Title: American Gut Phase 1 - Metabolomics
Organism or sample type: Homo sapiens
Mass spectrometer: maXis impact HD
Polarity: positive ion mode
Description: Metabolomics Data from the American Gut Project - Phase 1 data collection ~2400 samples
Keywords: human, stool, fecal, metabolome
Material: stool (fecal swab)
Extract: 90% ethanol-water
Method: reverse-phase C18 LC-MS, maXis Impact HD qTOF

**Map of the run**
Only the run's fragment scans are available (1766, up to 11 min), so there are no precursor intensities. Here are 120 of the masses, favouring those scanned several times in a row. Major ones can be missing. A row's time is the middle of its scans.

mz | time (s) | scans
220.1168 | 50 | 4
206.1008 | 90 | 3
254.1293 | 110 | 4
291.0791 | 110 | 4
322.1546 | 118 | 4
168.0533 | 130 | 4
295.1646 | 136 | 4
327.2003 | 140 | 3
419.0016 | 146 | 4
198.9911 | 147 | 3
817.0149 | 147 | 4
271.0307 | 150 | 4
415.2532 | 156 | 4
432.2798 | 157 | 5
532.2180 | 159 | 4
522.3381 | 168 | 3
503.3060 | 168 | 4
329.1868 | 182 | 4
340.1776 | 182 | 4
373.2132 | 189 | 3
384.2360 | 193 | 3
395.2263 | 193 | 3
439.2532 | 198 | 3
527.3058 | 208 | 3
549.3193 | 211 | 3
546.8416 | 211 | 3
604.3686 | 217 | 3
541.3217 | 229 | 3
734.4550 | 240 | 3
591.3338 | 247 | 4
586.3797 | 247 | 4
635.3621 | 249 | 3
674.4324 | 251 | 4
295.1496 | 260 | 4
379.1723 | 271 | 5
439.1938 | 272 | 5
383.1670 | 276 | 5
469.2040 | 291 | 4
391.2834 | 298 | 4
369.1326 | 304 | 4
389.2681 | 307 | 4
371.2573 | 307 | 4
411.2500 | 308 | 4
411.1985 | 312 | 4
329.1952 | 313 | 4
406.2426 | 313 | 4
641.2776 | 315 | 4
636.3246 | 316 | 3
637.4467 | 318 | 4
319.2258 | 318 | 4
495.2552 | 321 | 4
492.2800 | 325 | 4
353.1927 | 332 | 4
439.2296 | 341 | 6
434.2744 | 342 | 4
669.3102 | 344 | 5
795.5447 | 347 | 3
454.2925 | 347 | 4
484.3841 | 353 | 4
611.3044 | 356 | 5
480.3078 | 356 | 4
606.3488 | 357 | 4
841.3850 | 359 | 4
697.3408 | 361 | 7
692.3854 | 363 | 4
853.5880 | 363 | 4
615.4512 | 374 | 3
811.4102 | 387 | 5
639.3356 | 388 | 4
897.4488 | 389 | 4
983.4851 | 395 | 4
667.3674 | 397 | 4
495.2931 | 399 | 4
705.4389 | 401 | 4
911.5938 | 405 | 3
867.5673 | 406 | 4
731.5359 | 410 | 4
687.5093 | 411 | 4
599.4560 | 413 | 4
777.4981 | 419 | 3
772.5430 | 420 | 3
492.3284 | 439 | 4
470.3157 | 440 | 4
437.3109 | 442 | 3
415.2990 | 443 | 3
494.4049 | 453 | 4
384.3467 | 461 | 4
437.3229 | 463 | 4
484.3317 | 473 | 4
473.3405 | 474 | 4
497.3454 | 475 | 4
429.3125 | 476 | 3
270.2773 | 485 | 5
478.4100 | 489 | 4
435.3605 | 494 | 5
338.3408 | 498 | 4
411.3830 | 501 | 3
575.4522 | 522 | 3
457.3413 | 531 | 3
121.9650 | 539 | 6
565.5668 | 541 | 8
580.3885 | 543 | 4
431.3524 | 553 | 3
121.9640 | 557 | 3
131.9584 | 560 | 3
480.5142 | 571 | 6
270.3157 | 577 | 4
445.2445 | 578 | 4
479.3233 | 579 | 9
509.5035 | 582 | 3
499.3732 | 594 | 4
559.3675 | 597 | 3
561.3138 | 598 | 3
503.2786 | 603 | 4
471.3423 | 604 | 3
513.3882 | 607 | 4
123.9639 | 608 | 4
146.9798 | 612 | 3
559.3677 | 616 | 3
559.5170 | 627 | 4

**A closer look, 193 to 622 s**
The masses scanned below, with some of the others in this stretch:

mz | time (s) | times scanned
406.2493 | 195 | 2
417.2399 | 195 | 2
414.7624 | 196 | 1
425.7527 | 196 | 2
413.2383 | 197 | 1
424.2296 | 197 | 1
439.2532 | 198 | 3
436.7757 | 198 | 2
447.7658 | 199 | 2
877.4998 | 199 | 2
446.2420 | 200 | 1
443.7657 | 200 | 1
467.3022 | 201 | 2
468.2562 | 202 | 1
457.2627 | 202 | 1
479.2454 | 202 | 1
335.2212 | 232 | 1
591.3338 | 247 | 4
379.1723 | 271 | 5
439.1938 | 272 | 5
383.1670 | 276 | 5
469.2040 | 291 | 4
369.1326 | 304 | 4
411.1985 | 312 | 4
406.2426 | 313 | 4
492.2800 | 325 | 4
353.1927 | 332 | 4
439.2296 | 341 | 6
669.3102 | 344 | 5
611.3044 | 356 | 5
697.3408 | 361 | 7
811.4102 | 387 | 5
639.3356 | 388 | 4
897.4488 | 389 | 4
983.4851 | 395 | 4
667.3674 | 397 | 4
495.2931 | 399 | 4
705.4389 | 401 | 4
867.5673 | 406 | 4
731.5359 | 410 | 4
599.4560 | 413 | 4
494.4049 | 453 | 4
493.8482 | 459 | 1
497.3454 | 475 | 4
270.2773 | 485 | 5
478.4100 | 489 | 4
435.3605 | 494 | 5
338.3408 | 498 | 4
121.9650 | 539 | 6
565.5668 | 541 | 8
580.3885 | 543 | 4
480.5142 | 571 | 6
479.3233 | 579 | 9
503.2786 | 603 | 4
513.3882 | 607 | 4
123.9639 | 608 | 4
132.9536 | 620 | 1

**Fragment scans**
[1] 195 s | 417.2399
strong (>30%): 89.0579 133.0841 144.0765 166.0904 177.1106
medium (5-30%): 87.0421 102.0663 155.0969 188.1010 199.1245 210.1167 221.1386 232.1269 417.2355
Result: Probably not a sample metabolite as such: magnesium adduct ion, MgC13H37N4O9+. Confidence 0.59.

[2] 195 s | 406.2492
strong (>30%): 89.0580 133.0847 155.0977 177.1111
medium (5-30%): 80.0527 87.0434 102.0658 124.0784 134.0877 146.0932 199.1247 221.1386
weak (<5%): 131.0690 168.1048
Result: By mass alone: 102.0658 C3H8N3O+, 87.0434 C4H7O2+. No formula scored well. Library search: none.

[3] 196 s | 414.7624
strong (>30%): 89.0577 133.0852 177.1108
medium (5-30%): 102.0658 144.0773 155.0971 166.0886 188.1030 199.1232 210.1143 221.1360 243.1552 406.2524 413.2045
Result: By mass alone: 102.0658 C3H8N3O+. No formula scored well. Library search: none.

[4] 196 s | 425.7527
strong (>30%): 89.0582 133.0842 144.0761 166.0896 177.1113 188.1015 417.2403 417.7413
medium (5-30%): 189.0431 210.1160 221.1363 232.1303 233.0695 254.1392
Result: By mass alone: 144.0761 C5H10N3O2+. No formula scored well. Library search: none.

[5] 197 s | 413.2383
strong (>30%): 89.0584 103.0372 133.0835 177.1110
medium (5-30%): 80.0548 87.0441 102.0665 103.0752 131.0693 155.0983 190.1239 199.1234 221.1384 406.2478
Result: Probably not a sample metabolite as such: magnesium adduct ion, MgC15H39N3O6S+. Confidence 0.61.

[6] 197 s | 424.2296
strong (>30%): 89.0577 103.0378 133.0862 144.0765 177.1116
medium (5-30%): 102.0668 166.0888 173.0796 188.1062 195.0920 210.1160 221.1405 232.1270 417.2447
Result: Probably not a sample metabolite as such: magnesium adduct ion, MgC16H37N4O5Cl+. Confidence 0.66.

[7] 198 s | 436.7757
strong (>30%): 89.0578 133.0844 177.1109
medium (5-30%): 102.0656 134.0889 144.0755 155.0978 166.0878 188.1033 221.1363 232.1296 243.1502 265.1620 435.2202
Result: By mass alone: 144.0755 C5H10N3O2+, 102.0656 C3H8N3O+. No formula scored well. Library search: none.

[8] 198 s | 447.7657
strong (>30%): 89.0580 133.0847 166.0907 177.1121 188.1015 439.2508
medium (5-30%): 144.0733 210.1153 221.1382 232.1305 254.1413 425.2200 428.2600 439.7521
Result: No formula scored well. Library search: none.

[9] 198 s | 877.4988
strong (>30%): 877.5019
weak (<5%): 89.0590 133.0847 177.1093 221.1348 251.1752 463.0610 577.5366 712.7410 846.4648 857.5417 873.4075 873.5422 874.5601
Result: Ion formula probably C38H78NaO20+. Another ion of the same compound would help confirm this.

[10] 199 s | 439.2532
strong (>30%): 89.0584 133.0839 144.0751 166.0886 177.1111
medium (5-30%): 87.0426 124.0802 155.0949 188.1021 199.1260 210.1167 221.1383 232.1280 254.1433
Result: Ion formula probably C20H39O10+. Another ion of the same compound would help confirm this. Much of the strong signal is not assigned to this ion.

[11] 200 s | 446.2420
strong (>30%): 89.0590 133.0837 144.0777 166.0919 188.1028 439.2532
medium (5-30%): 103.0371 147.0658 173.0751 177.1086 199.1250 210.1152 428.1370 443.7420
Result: Probably not a sample metabolite as such: magnesium adduct ion, MgC14H38N4O10+. Confidence 0.69.

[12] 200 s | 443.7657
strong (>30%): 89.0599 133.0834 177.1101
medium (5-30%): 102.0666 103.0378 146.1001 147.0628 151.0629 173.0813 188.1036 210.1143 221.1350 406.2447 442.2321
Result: By mass alone: 103.0378 C4H7O3+, 89.0599 C4H9O2+. Possible markers: 89.0599 (polyethylene glycol unit). No formula scored well. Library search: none.

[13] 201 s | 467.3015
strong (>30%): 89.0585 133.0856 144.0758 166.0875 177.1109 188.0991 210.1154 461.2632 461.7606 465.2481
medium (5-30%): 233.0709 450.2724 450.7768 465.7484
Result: Ion formula probably C26H43O7+. This scan alone may not settle the call. Much of the strong signal is not assigned to this ion.

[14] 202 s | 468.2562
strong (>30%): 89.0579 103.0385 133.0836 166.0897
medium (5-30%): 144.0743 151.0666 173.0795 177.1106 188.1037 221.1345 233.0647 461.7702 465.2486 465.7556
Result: By mass alone: 103.0385 C4H7O3+. No formula scored well. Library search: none.

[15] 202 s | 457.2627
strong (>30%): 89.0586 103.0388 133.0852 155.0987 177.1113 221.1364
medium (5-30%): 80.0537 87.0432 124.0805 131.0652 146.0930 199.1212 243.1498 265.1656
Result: Composition C20H41O11+; not identified further. This scan alone may not settle the call. Confidence 0.91.
Annotated peaks: 87.0432: C4H7O2+ | 89.0586: C4H9O2+ | 103.0388: C4H7O3+ | 133.0852: C6H13O3+ | 177.1113: C8H17O4+ | 265.1656: C12H25O6+

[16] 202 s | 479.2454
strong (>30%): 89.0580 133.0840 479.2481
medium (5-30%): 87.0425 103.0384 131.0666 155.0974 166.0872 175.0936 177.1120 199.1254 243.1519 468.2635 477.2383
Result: Ion formula probably C20H40NaO11+. Another ion of the same compound would help confirm this.

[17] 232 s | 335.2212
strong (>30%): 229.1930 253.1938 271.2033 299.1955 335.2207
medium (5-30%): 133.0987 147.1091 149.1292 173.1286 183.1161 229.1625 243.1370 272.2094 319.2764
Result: Ion C20H31O4+, likely [M+H]+ of C20H30O4; structure open.

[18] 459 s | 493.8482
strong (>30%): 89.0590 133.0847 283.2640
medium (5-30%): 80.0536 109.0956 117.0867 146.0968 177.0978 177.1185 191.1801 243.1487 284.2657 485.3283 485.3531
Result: By mass alone: 146.0968 C10H12N+, 89.0590 C4H9O2+. Possible markers: 89.0590 (polyethylene glycol unit). No formula scored well. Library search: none.

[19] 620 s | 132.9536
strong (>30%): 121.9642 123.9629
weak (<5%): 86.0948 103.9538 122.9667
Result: Likely inorganic or metal-containing ion. Confidence 0.80.

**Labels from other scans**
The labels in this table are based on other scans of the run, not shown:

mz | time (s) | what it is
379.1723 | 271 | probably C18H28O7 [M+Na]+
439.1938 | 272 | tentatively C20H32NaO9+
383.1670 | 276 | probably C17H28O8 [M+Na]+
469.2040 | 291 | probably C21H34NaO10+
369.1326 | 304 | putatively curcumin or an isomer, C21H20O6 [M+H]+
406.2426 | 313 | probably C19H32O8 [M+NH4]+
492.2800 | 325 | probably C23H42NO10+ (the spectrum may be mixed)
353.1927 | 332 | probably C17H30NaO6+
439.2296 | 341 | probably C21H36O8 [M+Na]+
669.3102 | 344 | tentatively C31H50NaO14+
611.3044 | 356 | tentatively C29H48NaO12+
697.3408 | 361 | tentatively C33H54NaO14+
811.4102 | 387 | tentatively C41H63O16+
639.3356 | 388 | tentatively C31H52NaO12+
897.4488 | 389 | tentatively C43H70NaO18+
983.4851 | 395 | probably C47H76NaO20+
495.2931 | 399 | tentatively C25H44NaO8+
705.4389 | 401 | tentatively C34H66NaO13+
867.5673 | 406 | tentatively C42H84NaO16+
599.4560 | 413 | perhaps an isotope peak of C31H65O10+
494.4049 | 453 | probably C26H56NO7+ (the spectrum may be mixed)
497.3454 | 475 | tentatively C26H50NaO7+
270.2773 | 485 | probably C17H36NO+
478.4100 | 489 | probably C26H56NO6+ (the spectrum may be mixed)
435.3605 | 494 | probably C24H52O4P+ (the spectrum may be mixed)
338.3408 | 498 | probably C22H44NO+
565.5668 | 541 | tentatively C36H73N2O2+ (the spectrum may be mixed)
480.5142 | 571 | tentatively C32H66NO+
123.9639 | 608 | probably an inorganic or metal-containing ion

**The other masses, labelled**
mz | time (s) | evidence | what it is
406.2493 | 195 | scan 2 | unassigned
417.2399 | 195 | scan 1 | probably a magnesium adduct ion, in a PEG-type series, so probably a contaminant
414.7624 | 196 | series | likely a PEG-type polymer or detergent, in a series 44.026 Da apart in neutral mass
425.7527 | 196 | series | likely a PEG-type polymer or detergent, in a series 44.026 Da apart in neutral mass
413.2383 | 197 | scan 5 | probably a magnesium adduct ion, in a PEG-type series, so probably a contaminant
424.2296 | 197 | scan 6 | probably a magnesium adduct ion, in a PEG-type series, so probably a contaminant
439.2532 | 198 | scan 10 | tentatively C20H39O10+ (the spectrum may be mixed), in a PEG-type series, so probably a contaminant
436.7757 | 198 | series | likely a PEG-type polymer or detergent, in a series 44.026 Da apart in neutral mass
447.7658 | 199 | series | likely a PEG-type polymer or detergent, in a series 44.026 Da apart in neutral mass
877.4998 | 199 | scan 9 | tentatively C38H78NaO20+
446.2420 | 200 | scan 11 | probably a magnesium adduct ion, in a PEG-type series, so probably a contaminant
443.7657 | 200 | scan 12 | unassigned
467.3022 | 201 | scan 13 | tentatively C26H43O7+ (the spectrum may be mixed), in a PEG-type series, so probably a contaminant
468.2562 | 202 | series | likely a PEG-type polymer or detergent, in a series 44.026 Da apart in neutral mass
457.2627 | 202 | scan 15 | probably C20H41O11+, in a PEG-type series, so probably a contaminant
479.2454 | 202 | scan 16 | tentatively C20H40NaO11+
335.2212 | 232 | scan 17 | probably C20H30O4 [M+H]+
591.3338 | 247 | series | likely a PEG-type polymer or detergent, in a series 44.026 Da apart in neutral mass
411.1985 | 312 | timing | probably [M+Na]+ of the molecule that gives 406.2426 (C19H32O8)
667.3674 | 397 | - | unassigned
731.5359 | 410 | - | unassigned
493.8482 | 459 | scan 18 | unassigned
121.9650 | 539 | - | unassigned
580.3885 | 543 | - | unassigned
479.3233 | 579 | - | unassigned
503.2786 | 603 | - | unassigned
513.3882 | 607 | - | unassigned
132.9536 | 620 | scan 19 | probably an inorganic or metal-containing ion

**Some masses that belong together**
- At 313 s, 2 masses probably come from one molecule, C19H32O8: 406.2426 [M+NH4]+ and 411.1985 [M+Na]+.